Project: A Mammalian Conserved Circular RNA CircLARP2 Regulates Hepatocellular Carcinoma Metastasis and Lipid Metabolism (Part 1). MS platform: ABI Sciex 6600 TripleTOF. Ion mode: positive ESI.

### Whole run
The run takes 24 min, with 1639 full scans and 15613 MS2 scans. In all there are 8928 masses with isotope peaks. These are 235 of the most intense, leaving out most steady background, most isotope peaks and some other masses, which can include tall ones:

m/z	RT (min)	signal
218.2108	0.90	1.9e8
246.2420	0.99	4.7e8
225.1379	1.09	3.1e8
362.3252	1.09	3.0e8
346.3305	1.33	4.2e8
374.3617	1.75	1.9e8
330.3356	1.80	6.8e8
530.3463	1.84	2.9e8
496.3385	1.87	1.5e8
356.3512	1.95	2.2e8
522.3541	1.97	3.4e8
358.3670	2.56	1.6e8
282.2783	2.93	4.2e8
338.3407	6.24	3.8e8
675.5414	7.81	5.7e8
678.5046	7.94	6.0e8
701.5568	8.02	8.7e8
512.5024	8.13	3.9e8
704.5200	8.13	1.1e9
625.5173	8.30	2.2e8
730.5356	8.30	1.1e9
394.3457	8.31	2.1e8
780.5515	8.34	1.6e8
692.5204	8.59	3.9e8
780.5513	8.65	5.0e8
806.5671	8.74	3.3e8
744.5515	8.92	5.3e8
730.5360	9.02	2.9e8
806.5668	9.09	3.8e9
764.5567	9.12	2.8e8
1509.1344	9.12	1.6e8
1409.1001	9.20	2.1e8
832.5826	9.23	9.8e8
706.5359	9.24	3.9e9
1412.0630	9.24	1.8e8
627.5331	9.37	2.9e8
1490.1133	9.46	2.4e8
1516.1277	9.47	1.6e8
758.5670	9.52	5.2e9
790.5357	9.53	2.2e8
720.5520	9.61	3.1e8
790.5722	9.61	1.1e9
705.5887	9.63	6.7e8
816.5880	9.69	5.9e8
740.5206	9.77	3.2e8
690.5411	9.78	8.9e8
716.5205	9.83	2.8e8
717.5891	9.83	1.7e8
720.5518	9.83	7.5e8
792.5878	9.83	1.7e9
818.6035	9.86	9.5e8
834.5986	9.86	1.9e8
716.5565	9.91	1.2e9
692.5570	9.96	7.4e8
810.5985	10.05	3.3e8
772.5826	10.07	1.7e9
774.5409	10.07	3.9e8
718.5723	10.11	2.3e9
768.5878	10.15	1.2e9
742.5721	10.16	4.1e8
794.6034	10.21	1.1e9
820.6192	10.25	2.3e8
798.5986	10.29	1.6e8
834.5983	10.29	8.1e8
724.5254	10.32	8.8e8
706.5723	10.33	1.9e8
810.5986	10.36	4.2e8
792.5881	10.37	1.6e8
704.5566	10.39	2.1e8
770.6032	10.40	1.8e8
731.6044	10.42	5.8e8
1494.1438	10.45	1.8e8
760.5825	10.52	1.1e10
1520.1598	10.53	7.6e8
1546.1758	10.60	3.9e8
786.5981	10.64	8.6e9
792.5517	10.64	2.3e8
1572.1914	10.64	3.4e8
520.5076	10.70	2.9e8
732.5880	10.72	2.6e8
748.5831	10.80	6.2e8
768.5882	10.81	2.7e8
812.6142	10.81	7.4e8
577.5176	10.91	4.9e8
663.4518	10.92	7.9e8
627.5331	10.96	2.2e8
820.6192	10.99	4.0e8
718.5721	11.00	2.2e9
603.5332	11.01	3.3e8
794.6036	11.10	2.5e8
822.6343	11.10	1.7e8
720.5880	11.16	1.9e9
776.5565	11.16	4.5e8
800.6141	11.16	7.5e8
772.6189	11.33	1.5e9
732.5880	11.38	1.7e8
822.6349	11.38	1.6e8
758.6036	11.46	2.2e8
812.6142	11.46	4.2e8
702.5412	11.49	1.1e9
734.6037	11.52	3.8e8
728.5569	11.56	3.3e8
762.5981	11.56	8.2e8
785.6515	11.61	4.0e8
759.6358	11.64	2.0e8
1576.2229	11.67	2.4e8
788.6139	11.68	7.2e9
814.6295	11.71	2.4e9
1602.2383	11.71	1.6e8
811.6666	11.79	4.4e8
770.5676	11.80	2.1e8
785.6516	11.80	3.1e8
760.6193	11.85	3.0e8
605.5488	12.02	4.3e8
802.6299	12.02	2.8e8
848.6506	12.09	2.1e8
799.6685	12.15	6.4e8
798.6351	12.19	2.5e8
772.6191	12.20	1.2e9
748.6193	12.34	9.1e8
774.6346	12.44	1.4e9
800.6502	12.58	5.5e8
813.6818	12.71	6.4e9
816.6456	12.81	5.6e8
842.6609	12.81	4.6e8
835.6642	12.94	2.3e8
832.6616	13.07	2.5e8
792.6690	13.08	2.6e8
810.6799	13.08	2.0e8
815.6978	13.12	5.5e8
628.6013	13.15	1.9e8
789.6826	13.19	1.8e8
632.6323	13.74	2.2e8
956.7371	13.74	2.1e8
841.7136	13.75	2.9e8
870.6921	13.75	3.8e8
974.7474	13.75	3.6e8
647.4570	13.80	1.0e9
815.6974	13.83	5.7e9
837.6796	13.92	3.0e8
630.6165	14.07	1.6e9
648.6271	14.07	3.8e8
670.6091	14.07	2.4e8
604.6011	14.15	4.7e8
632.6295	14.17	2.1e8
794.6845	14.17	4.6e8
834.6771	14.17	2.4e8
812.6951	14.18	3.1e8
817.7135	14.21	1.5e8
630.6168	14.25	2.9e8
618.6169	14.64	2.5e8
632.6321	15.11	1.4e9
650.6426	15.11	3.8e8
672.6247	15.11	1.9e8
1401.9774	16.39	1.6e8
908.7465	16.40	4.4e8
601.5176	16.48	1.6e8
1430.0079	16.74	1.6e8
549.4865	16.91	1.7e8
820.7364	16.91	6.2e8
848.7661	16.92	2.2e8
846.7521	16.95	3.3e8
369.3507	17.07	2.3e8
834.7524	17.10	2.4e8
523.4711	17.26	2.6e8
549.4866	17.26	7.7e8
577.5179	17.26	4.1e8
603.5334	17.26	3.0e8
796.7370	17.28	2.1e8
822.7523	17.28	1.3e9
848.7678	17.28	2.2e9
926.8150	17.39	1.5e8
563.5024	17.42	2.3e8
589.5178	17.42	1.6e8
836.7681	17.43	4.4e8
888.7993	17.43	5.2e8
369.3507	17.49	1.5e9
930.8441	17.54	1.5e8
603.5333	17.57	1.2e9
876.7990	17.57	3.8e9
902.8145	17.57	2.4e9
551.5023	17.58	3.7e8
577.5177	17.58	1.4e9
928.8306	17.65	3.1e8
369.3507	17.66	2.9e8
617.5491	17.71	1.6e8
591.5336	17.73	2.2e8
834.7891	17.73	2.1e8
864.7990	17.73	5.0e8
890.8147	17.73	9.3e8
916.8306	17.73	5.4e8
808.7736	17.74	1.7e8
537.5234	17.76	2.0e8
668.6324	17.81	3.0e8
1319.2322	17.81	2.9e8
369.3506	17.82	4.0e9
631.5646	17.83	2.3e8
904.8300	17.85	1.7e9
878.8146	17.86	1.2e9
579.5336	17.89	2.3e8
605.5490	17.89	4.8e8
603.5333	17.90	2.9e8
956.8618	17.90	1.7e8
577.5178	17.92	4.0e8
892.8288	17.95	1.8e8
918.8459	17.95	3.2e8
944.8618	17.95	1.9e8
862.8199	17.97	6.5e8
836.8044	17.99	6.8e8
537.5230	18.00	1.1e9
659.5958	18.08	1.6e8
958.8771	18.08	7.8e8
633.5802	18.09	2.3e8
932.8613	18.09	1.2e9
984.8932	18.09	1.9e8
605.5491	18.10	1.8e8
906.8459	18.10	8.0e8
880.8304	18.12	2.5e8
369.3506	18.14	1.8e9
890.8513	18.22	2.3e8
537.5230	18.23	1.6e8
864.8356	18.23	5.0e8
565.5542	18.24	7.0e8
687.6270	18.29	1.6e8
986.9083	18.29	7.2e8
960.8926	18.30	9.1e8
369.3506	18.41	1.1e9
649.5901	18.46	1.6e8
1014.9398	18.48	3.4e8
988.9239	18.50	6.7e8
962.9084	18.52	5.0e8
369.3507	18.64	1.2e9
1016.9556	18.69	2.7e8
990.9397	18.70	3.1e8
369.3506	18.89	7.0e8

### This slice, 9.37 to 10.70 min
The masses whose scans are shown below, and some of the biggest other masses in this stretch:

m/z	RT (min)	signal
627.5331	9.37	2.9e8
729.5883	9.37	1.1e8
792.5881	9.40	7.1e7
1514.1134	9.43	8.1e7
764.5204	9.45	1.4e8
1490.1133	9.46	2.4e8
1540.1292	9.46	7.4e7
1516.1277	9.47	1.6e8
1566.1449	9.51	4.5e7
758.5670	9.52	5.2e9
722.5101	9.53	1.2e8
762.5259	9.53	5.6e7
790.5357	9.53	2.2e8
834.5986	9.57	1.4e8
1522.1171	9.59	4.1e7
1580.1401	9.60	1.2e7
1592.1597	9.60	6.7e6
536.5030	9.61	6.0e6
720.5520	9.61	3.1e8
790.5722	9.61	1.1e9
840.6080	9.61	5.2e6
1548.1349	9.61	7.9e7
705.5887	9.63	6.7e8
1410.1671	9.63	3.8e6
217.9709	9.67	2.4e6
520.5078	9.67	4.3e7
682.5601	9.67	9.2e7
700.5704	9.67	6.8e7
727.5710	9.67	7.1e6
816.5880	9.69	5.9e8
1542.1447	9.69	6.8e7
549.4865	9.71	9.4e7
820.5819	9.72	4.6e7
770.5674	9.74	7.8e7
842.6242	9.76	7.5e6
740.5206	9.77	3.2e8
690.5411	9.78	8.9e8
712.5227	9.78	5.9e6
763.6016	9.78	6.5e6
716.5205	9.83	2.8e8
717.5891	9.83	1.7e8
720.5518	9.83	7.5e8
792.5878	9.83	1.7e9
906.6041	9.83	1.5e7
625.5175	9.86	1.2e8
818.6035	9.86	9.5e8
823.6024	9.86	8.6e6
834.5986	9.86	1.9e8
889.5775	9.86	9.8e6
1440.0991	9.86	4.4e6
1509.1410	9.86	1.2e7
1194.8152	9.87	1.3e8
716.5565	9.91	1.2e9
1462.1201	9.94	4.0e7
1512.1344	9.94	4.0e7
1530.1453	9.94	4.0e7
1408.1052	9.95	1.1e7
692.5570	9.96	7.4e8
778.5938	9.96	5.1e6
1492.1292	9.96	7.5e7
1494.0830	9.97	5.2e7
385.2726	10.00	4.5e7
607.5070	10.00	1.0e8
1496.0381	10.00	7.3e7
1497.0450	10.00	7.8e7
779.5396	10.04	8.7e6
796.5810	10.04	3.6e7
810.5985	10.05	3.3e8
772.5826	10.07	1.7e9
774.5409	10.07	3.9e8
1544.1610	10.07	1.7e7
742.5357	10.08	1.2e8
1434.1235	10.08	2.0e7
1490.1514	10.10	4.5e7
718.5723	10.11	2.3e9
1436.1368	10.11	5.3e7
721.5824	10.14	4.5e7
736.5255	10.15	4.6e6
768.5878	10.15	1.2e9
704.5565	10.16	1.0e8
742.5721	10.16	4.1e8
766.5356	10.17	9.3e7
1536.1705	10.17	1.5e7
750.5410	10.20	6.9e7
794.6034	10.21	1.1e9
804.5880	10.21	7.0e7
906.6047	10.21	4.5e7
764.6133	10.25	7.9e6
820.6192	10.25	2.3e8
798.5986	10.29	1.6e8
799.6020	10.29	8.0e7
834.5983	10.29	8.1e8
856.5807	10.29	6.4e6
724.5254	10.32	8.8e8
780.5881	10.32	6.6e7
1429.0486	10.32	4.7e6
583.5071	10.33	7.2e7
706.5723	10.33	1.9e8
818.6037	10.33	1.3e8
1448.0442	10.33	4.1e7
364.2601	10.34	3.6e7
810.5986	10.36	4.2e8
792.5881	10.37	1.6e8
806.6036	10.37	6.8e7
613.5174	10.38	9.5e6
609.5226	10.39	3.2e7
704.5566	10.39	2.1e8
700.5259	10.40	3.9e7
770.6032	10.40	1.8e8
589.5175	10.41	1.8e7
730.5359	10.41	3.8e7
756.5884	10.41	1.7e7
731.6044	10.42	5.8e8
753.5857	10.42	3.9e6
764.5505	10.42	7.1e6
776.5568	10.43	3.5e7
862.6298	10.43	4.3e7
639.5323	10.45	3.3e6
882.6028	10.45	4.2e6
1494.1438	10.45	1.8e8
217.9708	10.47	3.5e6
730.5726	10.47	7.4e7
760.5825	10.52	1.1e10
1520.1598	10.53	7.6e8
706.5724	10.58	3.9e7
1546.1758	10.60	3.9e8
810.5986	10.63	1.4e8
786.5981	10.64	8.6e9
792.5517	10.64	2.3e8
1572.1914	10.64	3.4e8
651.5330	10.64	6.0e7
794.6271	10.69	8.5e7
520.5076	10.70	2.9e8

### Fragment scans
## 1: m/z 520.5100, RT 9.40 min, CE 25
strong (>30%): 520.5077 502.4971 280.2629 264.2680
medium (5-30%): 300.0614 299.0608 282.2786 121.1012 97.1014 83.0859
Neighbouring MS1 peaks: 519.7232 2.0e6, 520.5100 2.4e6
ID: C34H66NO2+; most likely C34H67NO3 as [M+H-H2O]+. No structure assigned. Estimated probability 0.95. Likely class: Sphingolipids.
Peaks:
83.0859 C6H11+
97.1014 C7H13+
121.1012 C9H13+
264.2680 C18H34N+
280.2629 C18H34NO+
282.2786 C18H36NO+
502.4971 C34H64NO+ (loss of H2O)
520.5077 C34H66NO2+ precursor

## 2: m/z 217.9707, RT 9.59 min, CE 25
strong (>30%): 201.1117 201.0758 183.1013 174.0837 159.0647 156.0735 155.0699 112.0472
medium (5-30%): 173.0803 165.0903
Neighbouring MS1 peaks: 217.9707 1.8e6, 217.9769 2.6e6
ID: Not annotated. The spectrum may be mixed.

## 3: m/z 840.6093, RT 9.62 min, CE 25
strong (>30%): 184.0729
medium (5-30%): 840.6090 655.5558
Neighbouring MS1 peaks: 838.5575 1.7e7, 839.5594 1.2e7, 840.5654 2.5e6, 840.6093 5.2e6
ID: Ion formula probably C47H87NO9P+. Estimated probability 0.50.
Peaks:
184.0729 C5H15NO4P+
655.5558 C42H73NO4+•
840.6090 C47H87NO9P+ precursor

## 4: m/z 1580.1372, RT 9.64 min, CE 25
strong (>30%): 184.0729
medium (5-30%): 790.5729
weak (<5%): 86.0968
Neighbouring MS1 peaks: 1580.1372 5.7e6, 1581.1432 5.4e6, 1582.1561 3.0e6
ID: Probably PC O-38:7, C46H80NO7P, as [2M+H]+. This ion alone may not settle the call. Estimated probability 0.82.
Peaks:
86.0968 C5H12N+
184.0729 C5H15NO4P+

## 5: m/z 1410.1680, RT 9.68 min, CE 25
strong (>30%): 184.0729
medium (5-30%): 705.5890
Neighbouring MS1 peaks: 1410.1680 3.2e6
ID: Probably SM 34:0;O2, C39H81N2O6P, as [2M+H]+. This ion alone may not settle the call. Estimated probability 0.79.
Peaks:
184.0729 C5H15NO4P+

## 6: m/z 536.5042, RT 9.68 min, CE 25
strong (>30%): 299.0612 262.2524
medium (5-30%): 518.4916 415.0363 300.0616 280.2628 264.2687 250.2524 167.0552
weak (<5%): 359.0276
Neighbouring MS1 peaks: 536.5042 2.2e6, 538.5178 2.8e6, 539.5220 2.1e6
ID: A weak lead: Cer 34:2;O2, C34H65NO3, [M+H]+. Estimated probability 0.51.
Peaks:
250.2524 C17H32N+
262.2524 C18H32N+
264.2687 C18H34N+
280.2628 C18H34NO+

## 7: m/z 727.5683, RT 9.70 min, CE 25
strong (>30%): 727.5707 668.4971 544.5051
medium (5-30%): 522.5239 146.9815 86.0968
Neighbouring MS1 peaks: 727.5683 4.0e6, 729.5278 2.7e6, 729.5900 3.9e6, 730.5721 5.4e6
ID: Composition C39H81N2NaO6P+; not identified further. Estimated probability 0.91.
Peaks:
86.0968 C5H12N+
146.9815 C2H5NaO4P+
522.5239 C34H68NO2+
544.5051 C34H67NNaO2+
727.5707 C39H81N2NaO6P+ precursor

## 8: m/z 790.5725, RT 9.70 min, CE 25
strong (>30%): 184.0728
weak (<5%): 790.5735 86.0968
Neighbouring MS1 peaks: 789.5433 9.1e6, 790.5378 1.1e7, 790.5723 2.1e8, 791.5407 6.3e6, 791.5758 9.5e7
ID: Appears at about the same time as scan 4, and the two masses fit one molecule, C46H80NO7P, as [2M+H]+ there and [M+H]+ here. Lipid PC O-38:7 (C46H80NO7P, [M+H]+); chains and positions are not fixed. Estimated probability 0.92.
Peaks:
86.0968 C5H12N+
184.0728 C5H15NO4P+
790.5735 C46H81NO7P+ precursor

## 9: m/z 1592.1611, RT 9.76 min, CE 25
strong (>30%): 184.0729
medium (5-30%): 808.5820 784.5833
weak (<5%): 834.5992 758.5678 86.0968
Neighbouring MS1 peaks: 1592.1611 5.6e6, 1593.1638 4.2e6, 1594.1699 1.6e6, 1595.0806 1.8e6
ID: Ion formula probably C90H165N2O16P2+.
Peaks:
86.0968 C5H12N+
184.0729 C5H15NO4P+

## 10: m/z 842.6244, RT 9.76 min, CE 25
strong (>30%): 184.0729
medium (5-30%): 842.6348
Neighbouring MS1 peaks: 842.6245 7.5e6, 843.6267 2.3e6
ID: Ion formula probably C47H89NO9P+.
Peaks:
184.0729 C5H15NO4P+
842.6348 C47H89NO9P+ precursor

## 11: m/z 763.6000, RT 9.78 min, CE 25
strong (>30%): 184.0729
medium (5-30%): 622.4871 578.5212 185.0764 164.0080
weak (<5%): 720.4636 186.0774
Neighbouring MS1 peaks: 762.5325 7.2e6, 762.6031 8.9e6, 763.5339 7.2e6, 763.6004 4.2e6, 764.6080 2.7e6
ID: Probably PC 34:0, C42H84NO8P, as [M+H]+. What was isolated is the M+1 isotope of that ion. Estimated probability 0.76. The spectrum may be mixed.

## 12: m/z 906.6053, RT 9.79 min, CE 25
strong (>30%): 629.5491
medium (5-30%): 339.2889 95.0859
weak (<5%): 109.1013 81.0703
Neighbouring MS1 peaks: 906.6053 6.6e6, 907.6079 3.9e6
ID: Level 3: PI 38:3 | C47H85O13P | [M+NH4]+. Only the total of carbons and double bonds is known.
Peaks:
81.0703 C6H9+
95.0859 C7H11+
109.1013 C8H13+
339.2889 C21H39O3+
629.5491 C41H73O4+

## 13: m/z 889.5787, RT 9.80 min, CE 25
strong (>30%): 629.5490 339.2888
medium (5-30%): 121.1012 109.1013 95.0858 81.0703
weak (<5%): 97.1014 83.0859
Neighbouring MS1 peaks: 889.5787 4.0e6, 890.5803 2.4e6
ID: Elutes with scan 12, and together they fit one molecule, C47H85O13P, as [M+NH4]+ there and [M+H]+ here. A weak lead: PI 38:3, C47H85O13P, [M+H]+. Estimated probability 0.59.
Peaks:
81.0703 C6H9+
83.0859 C6H11+
95.0858 C7H11+
97.1014 C7H13+
109.1013 C8H13+
121.1012 C9H13+
339.2888 C21H39O3+
629.5490 C41H73O4+

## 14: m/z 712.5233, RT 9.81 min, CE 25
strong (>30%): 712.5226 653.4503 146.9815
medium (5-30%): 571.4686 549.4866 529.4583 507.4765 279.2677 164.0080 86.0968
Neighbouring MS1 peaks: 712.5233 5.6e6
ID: Probably PC O-30:1, C38H76NO7P, as [M+Na]+. Estimated probability 0.87.
Peaks:
86.0968 C5H12N+
146.9815 C2H5NaO4P+
164.0080 C2H8NNaO4P+
279.2677 C19H35O+
529.4583 C33H62NaO3+
653.4503 C35H67NaO7P+ (loss of C3H9N)
712.5226 C38H76NNaO7P+ precursor

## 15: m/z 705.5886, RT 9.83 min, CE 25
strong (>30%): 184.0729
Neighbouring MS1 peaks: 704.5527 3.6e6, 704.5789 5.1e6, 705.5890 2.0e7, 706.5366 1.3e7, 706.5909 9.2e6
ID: Comes out with scan 5, and together they fit one molecule, C39H81N2O6P, as [2M+H]+ there and [M+H]+ here. Fragments are those of a sphingomyelin. Mass fits SM 34:0;O2, C39H81N2O6P, as [M+H]+.
Peaks:
184.0729 C5H15NO4P+

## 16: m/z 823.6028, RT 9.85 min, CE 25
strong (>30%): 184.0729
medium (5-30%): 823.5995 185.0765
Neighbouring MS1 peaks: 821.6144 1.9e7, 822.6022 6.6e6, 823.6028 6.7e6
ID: Ion formula probably C47H85NO8P+.

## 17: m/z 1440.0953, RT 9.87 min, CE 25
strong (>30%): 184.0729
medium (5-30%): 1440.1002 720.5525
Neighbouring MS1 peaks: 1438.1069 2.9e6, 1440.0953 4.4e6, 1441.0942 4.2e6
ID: Probably PC 31:0, C39H78NO8P, as [2M+H]+. This ion alone may not settle the call. Estimated probability 0.88.
Peaks:
184.0729 C5H15NO4P+
1440.1002 C78H157N2O16P2+ precursor

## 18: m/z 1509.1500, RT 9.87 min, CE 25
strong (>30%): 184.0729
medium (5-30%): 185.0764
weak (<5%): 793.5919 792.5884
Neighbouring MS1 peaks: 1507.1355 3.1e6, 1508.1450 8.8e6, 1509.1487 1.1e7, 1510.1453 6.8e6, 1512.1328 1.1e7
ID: Probably PC 33:1, C41H80NO8P, as [2M+NH4]+. This ion alone may not settle the call. Estimated probability 0.85.
Peaks:
184.0729 C5H15NO4P+

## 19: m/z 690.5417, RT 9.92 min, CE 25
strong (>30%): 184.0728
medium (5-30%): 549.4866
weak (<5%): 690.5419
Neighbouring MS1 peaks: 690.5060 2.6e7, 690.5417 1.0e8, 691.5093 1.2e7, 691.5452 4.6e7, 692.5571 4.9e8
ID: Comes out with scan 14, and together they fit one molecule, C38H76NO7P, as [M+Na]+ there and [M+H]+ here. [M+H]+ of PC O-30:1, C38H76NO7P (rule-based lipid annotation). Only the total of carbons and double bonds is known.
Peaks:
184.0728 C5H15NO4P+
549.4866 C35H65O4+
690.5419 C38H77NO7P+ precursor

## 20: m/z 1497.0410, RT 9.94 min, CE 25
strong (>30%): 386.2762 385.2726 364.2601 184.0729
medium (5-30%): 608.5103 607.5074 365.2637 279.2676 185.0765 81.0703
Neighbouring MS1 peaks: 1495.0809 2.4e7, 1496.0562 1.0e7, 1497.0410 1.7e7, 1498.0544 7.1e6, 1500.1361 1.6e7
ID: Low-mass fragments fit 81.0703 C6H9+.

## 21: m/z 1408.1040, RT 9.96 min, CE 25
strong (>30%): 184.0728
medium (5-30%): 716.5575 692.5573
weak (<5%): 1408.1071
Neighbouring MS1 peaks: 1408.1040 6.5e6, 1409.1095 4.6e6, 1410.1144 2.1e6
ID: Probably PC O-31:1, C39H78NO7P, as [2M+H]+. This ion alone may not settle the call. Estimated probability 0.87.
Peaks:
184.0728 C5H15NO4P+
1408.1071 C78H157N2O14P2+ precursor

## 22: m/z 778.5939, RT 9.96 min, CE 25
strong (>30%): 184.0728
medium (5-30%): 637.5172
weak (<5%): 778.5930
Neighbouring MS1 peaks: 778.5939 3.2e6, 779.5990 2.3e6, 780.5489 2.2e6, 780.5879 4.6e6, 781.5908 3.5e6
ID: Probably PC 34:0;O, C42H85NO9P, as [M]+. Estimated probability 0.72.
Peaks:
184.0728 C5H15NO4P+
637.5172 C35H74O7P+
778.5930 C42H85NO9P+ precursor

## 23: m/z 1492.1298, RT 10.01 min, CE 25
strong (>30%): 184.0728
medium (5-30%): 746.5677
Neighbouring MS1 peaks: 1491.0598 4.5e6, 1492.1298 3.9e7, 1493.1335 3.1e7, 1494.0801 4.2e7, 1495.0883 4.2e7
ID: Probably PC 33:1, C41H80NO8P, as [2M+H]+. This ion alone may not settle the call. Estimated probability 0.86.
Peaks:
184.0728 C5H15NO4P+

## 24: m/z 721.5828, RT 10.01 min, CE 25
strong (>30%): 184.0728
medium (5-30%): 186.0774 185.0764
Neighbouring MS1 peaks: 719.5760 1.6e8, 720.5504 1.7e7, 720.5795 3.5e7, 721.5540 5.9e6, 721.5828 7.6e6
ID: C39H82N2O7P+; most likely C39H81N2O7P as [M+H]+. No structure assigned. Estimated probability 0.74.
Peaks:
184.0728 C5H15NO4P+

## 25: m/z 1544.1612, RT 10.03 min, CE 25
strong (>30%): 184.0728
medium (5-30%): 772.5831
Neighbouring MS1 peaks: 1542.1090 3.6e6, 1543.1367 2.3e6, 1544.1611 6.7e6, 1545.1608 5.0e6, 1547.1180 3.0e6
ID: Ion formula probably C86H165N2O16P2+.
Peaks:
184.0728 C5H15NO4P+

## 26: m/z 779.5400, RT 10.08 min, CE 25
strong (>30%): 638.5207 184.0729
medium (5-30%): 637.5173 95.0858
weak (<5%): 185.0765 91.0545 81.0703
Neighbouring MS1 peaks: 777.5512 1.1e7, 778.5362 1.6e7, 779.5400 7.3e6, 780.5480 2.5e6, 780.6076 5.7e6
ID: Composition C44H77NO8P+; not identified further. Estimated probability 0.97. Likely class: Glycerophospholipids. What was isolated is the M+1 isotope of that ion.

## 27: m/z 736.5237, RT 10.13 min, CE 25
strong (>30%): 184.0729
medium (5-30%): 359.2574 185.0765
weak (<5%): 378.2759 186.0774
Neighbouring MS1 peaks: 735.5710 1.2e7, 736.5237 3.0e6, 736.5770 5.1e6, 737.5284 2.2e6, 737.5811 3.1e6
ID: C42H75NO7P+; most likely C42H74NO7P as [M+H]+. No structure assigned. Estimated probability 0.80. Likely class: Glycerophospholipids. The spectrum may be mixed.
Peaks:
184.0729 C5H15NO4P+
359.2574 C23H35O3+
378.2759 C19H41NO4P+

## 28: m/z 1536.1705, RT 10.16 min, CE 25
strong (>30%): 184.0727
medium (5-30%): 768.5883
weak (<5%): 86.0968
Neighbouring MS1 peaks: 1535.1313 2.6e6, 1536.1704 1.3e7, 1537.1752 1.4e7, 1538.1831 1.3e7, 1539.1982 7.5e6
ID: Probably PC O-36:4, C44H82NO7P, as [2M+H]+. This ion alone may not settle the call. Estimated probability 0.81.
Peaks:
86.0968 C5H12N+
184.0727 C5H15NO4P+

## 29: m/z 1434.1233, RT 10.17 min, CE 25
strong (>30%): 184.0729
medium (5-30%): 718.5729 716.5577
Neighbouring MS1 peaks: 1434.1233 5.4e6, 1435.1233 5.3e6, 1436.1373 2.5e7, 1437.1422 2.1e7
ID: Probably PC O-31:0, C39H80NO7P, as [2M+Na]+. This ion alone may not settle the call. Estimated probability 0.74.

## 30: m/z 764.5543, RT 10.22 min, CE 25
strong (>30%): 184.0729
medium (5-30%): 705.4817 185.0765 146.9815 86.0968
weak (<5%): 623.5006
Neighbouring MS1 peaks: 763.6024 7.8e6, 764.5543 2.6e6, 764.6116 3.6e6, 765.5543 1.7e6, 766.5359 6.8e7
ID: Ion formula probably C42H80NNaO7P+. Estimated probability 0.64. The spectrum may be mixed.
Peaks:
86.0968 C5H12N+
146.9815 C2H5NaO4P+
705.4817 C39H71NaO7P+ (loss of C3H9N)

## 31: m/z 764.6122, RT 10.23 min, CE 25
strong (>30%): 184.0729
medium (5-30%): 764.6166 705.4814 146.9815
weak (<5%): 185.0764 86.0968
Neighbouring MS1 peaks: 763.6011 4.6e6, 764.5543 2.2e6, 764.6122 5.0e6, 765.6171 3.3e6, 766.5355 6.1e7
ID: Ion formula probably C42H87NO8P+. Estimated probability 0.58.
Peaks:
86.0968 C5H12N+
184.0729 C5H15NO4P+
764.6166 C42H87NO8P+ precursor

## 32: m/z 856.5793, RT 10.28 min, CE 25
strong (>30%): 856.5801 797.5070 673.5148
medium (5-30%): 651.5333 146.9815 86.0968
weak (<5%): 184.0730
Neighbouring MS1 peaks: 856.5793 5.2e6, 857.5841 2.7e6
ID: A weak lead: PC 40:6, C48H84NO8P, [M+Na]+. Estimated probability 0.61.
Peaks:
86.0968 C5H12N+
146.9815 C2H5NaO4P+
856.5801 C48H84NNaO8P+ precursor

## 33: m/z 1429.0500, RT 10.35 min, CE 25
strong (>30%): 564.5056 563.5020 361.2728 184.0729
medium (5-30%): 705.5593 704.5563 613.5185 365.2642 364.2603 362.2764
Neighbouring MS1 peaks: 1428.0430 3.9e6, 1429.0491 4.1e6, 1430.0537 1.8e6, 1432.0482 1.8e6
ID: Not annotated.

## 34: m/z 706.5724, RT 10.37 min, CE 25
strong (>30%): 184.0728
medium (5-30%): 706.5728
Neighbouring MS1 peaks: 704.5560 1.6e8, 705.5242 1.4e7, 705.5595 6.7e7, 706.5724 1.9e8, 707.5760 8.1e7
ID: C39H81NO7P+; most likely C39H80NO7P as [M+H]+. No structure assigned. Estimated probability 0.89. Likely class: Glycerophospholipids.
Peaks:
184.0728 C5H15NO4P+
706.5728 C39H81NO7P+ precursor

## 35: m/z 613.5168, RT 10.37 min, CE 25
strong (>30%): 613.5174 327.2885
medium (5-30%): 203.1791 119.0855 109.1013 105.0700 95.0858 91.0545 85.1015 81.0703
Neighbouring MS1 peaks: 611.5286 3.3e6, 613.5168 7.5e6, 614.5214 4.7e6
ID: Ion formula probably C40H69O4+.
Peaks:
81.0703 C6H9+
85.1015 C6H13+
91.0545 C7H7+
95.0858 C7H11+
105.0700 C8H9+
109.1013 C8H13+
119.0855 C9H11+
203.1791 C15H23+
327.2885 C20H39O3+
613.5174 C40H69O4+ precursor

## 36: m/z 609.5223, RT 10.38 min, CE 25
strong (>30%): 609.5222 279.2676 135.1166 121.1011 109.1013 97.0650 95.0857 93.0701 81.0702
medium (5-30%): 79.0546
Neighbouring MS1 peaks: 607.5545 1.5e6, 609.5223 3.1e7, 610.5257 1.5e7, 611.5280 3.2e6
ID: Ion formula probably C41H69O3+.
Peaks:
79.0546 C6H7+
81.0702 C6H9+
93.0701 C7H9+
95.0857 C7H11+
97.0650 C6H9O+
109.1013 C8H13+
121.1011 C9H13+
135.1166 C10H15+
279.2676 C19H35O+
609.5222 C41H69O3+ precursor

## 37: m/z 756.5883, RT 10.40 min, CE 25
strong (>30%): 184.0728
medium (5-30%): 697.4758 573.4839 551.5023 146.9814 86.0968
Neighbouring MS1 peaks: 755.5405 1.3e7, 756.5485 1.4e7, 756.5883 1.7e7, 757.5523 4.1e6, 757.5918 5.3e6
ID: Ion formula probably C43H83NO7P+.
Peaks:
86.0968 C5H12N+
184.0728 C5H15NO4P+
551.5023 C35H67O4+

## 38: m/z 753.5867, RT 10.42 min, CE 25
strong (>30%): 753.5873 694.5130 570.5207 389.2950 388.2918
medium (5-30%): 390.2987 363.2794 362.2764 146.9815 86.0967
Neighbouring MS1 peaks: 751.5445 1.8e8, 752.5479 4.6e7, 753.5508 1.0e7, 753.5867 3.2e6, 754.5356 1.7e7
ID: Probably SM 36:1;O2, C41H83N2O6P, as [M+Na]+. Estimated probability 0.74. The spectrum may be mixed.
Peaks:
86.0967 C5H12N+
146.9815 C2H5NaO4P+
390.2987 C22H41NNaO3+
570.5207 C36H69NNaO2+
694.5130 C38H74NNaO6P+ (loss of C3H9N)
753.5873 C41H83N2NaO6P+ precursor

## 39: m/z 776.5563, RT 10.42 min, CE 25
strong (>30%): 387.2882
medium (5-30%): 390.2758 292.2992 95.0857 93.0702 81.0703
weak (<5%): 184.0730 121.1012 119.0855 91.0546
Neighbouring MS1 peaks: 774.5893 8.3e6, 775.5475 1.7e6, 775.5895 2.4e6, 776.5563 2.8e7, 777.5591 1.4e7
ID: Composition C45H79NO7P+; not identified further.

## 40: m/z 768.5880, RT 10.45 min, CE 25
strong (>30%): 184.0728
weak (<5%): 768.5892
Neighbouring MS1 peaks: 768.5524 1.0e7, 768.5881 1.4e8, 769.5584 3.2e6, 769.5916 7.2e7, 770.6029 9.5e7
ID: This mass peaks at the same time as that of scan 28, and together they fit one molecule, C44H82NO7P, as [2M+H]+ there and [M+H]+ here. Lipid PC O-36:4 (C44H82NO7P, [M+H]+); chains and positions are not fixed. Estimated probability 0.98.
Peaks:
184.0728 C5H15NO4P+
768.5892 C44H83NO7P+ precursor

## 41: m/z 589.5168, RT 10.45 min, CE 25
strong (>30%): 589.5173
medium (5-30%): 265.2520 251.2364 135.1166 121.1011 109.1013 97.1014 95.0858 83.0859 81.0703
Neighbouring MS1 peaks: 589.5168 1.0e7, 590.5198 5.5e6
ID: Ion formula probably C38H69O4+.
Peaks:
81.0703 C6H9+
83.0859 C6H11+
95.0858 C7H11+
97.1014 C7H13+
109.1013 C8H13+
121.1011 C9H13+
135.1166 C10H15+
251.2364 C17H31O+
265.2520 C18H33O+
589.5173 C38H69O4+ precursor

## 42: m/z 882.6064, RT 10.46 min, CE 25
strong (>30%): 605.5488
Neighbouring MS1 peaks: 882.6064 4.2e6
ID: PI 36:1, C45H85O13P, [M+NH4]+; phosphatidylinositol by its class-specific fragments. Sum composition; the individual chains are not resolved.
Peaks:
605.5488 C39H73O4+

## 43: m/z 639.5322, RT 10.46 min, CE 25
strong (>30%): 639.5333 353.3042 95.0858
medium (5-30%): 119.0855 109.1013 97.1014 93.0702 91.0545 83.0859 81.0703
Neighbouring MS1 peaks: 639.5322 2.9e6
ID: Ion formula probably C42H71O4+.
Peaks:
81.0703 C6H9+
83.0859 C6H11+
91.0545 C7H7+
93.0702 C7H9+
95.0858 C7H11+
97.1014 C7H13+
109.1013 C8H13+
119.0855 C9H11+
353.3042 C22H41O3+
639.5333 C42H71O4+ precursor

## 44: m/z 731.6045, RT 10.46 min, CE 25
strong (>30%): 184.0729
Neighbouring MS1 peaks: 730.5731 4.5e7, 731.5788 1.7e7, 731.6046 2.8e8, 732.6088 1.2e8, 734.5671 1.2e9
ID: Comes out with scan 38, and the two masses fit one molecule, C41H83N2O6P, as [M+Na]+ there and [M+H]+ here. Fragments are those of a sphingomyelin. Mass fits SM 36:1;O2, C41H83N2O6P, as [M+H]+. Sum composition; the individual chains are not resolved.
Peaks:
184.0729 C5H15NO4P+

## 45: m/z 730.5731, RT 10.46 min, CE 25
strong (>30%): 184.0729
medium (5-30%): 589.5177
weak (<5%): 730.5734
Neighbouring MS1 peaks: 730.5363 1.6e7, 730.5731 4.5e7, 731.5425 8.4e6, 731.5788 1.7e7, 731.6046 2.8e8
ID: Ion formula probably C41H81NO7P+.
Peaks:
184.0729 C5H15NO4P+
589.5177 C38H69O4+
730.5734 C41H81NO7P+ precursor

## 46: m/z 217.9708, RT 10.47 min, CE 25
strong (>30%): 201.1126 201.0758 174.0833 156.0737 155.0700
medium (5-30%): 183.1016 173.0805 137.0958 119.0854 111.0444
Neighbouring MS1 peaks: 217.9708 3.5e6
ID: Unassigned.

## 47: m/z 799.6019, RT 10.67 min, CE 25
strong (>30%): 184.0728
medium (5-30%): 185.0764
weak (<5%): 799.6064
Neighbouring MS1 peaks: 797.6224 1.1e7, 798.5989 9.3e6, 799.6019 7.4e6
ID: Ion formula probably C45H85NO8P+.

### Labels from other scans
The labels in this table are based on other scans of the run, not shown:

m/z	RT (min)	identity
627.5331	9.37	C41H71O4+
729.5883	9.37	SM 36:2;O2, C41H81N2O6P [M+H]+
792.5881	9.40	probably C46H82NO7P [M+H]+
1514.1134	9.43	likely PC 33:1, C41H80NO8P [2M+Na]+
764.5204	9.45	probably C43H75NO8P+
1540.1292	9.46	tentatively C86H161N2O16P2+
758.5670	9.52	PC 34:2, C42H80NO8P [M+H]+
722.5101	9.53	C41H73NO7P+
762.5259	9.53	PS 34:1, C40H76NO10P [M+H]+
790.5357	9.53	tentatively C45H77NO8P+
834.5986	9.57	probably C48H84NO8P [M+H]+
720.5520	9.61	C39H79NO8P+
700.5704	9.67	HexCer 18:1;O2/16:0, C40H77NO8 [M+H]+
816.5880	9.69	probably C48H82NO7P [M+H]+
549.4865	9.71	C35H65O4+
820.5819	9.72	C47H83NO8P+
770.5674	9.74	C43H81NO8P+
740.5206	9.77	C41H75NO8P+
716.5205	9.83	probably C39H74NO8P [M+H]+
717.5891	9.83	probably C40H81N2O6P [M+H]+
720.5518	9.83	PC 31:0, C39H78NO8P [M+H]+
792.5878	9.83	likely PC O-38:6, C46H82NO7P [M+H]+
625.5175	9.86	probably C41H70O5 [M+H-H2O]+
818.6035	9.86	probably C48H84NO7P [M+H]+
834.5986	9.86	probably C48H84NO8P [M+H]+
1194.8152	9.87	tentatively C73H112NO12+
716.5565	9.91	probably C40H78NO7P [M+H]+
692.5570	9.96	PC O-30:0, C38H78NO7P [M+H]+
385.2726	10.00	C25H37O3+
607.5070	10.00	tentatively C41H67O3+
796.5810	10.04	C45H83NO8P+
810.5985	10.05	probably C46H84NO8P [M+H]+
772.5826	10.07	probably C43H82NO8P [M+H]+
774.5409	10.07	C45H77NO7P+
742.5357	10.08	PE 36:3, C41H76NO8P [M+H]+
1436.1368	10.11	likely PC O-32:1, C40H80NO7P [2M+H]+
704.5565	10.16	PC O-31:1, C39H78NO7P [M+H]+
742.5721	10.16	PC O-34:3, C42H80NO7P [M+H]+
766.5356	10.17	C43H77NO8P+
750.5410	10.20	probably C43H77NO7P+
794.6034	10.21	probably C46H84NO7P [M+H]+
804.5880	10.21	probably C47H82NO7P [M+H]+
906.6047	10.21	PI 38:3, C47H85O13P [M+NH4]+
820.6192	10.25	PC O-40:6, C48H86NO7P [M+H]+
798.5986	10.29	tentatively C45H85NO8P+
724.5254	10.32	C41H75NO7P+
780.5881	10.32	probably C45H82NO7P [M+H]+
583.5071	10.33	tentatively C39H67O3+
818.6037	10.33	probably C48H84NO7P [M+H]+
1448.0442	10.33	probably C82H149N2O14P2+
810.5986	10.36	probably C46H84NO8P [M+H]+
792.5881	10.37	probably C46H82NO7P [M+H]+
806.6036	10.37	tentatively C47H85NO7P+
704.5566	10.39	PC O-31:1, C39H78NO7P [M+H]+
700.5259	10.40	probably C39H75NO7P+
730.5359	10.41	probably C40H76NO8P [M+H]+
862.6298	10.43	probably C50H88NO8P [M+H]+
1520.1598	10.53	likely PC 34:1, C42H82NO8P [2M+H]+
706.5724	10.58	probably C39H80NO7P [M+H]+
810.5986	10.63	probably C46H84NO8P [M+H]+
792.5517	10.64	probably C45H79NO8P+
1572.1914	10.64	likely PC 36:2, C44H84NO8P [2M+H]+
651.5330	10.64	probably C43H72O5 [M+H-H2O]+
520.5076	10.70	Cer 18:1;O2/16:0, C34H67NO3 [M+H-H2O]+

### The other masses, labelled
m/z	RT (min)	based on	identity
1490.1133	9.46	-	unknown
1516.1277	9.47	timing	probably [2M+H]+ of the molecule that gives 758.5670 (PC 34:2)
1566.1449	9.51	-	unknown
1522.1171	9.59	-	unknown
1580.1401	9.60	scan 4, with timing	probably [2M+H]+ of the molecule that gives 790.5722 (PC O-38:7)
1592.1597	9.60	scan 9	tentatively C90H165N2O16P2+
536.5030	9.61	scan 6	tentatively Cer 34:2;O2, C34H65NO3 [M+H]+
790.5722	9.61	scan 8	PC O-38:7, C46H80NO7P [M+H]+
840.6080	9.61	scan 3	tentatively C47H87NO9P+
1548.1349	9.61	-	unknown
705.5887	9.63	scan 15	SM 34:0;O2, C39H81N2O6P [M+H]+
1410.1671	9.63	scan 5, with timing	probably [2M+H]+ of the molecule that gives 705.5887 (SM 34:0;O2)
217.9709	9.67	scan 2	unknown
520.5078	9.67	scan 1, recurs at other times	probably C34H67NO3 [M+H-H2O]+ (perhaps background, or a peak's tail)
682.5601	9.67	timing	probably [M+H-H2O]+ of the molecule that gives 700.5704 (HexCer 18:1;O2/16:0)
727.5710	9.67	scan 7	C39H81N2NaO6P+
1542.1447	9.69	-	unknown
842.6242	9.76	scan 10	tentatively C47H89NO9P+
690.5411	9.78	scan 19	PC O-30:1, C38H76NO7P [M+H]+
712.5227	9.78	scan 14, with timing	probably [M+Na]+ of the molecule that gives 690.5411 (PC O-30:1)
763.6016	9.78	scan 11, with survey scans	probably an isotope peak of 762.6012
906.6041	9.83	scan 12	PI 38:3, C47H85O13P [M+NH4]+
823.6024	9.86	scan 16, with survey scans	probably an isotope peak of 822.5973
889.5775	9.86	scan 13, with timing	probably [M+H]+ of the molecule that gives 906.6041 (PI 38:3)
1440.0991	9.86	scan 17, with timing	probably [2M+H]+ of the molecule that gives 720.5518 (PC 31:0)
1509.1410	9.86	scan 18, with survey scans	probably an isotope peak of 1508.1361, and not the ion that its scan alone suggests
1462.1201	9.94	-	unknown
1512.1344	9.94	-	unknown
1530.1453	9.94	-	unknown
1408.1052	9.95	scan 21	likely PC O-31:1, C39H78NO7P [2M+H]+
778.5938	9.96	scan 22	likely PC 34:0;O, C42H85NO9P [M]+
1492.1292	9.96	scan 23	likely PC 33:1, C41H80NO8P [2M+H]+
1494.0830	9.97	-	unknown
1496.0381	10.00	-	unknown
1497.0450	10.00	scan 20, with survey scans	probably an isotope peak of 1496.0381
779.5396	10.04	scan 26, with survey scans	probably an isotope peak of 778.5356
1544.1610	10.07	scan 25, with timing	probably [2M+H]+ of the molecule that gives 772.5826 (C43H82NO8P)
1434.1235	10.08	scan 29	likely PC O-31:0, C39H80NO7P [2M+Na]+
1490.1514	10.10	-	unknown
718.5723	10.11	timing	probably [M+H]+ of the molecule that gives 1436.1368 (likely PC O-32:1)
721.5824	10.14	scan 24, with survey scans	probably an isotope peak of 718.5723, and not the ion that its scan alone suggests
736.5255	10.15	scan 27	probably C42H74NO7P [M+H]+ (the spectrum may be mixed)
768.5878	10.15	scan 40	PC O-36:4, C44H82NO7P [M+H]+
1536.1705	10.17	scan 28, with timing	probably [2M+H]+ of the molecule that gives 768.5878 (PC O-36:4)
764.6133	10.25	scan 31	tentatively C42H87NO8P+
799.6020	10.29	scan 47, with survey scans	probably an isotope peak of 798.5986
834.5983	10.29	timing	probably [M+H]+ of the molecule that gives 856.5807 (tentatively PC 40:6)
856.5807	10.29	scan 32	tentatively PC 40:6, C48H84NO8P [M+Na]+
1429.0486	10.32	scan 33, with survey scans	probably an isotope peak of 1428.0446
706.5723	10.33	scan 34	probably C39H80NO7P [M+H]+
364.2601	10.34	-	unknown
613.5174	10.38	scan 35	tentatively C40H69O4+
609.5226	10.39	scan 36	tentatively C41H69O3+
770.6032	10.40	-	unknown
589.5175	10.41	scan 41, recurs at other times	tentatively C38H69O4+ (perhaps background, or a peak's tail)
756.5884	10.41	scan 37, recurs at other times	tentatively C43H83NO7P+ (perhaps background, or a peak's tail)
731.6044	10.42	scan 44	SM 36:1;O2, C41H83N2O6P [M+H]+
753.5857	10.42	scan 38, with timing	probably [M+Na]+ of the molecule that gives 731.6044 (SM 36:1;O2)
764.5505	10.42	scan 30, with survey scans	probably an isotope peak of 762.5416, and not the ion that its scan alone suggests
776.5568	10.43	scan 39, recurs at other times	probably C45H79NO7P+ (perhaps background, or a peak's tail)
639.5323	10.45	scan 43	tentatively C42H71O4+
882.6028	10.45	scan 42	PI 36:1, C45H85O13P [M+NH4]+
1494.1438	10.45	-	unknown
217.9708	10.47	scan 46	unknown
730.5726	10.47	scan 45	tentatively C41H81NO7P+
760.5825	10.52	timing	probably [M+H]+ of the molecule that gives 1520.1598 (likely PC 34:1)
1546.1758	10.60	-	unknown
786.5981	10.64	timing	probably [M+H]+ of the molecule that gives 1572.1914 (likely PC 36:2)
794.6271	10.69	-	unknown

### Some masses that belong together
- At 9.52 min, 2 masses probably come from one molecule, PC 34:2 (C42H80NO8P): 758.5670 [M+H]+ and 1516.1277 [2M+H]+.
- At 9.61 min, 2 masses probably come from one molecule, PC O-38:7 (C46H80NO7P): 790.5722 [M+H]+ and 1580.1401 [2M+H]+.
- At 9.63 min, 2 masses probably come from one molecule, SM 34:0;O2 (C39H81N2O6P): 705.5887 [M+H]+ and 1410.1671 [2M+H]+.
- At 9.67 min, 2 masses probably come from one molecule, HexCer 18:1;O2/16:0 (C40H77NO8): 700.5704 [M+H]+ and 682.5601 [M+H-H2O]+.
- At 9.78 min, 2 masses probably come from one molecule, PC O-30:1 (C38H76NO7P): 690.5411 [M+H]+ and 712.5227 [M+Na]+.
- At 9.83 min, 2 masses probably come from one molecule, PI 38:3 (C47H85O13P): 906.6041 [M+NH4]+ and 889.5775 [M+H]+.
- At 9.83 min, 2 masses probably come from one molecule, PC 31:0 (C39H78NO8P): 720.5518 [M+H]+ and 1440.0991 [2M+H]+.
- At 10.07 min, 2 masses probably come from one molecule, C43H82NO8P: 772.5826 [M+H]+ and 1544.1610 [2M+H]+.
- At 10.11 min, 2 masses probably come from one molecule, likely PC O-32:1 (C40H80NO7P): 1436.1368 [2M+H]+ and 718.5723 [M+H]+.
- At 10.15 min, 2 masses probably come from one molecule, PC O-36:4 (C44H82NO7P): 768.5878 [M+H]+ and 1536.1705 [2M+H]+.
- At 10.29 min, 2 masses probably come from one molecule, tentatively PC 40:6 (C48H84NO8P): 856.5807 [M+Na]+ and 834.5983 [M+H]+.
- At 10.42 min, 2 masses probably come from one molecule, SM 36:1;O2 (C41H83N2O6P): 731.6044 [M+H]+ and 753.5857 [M+Na]+.
- At 10.53 min, 2 masses probably come from one molecule, likely PC 34:1 (C42H82NO8P): 1520.1598 [2M+H]+ and 760.5825 [M+H]+.
- At 10.64 min, 2 masses probably come from one molecule, likely PC 36:2 (C44H84NO8P): 1572.1914 [2M+H]+ and 786.5981 [M+H]+.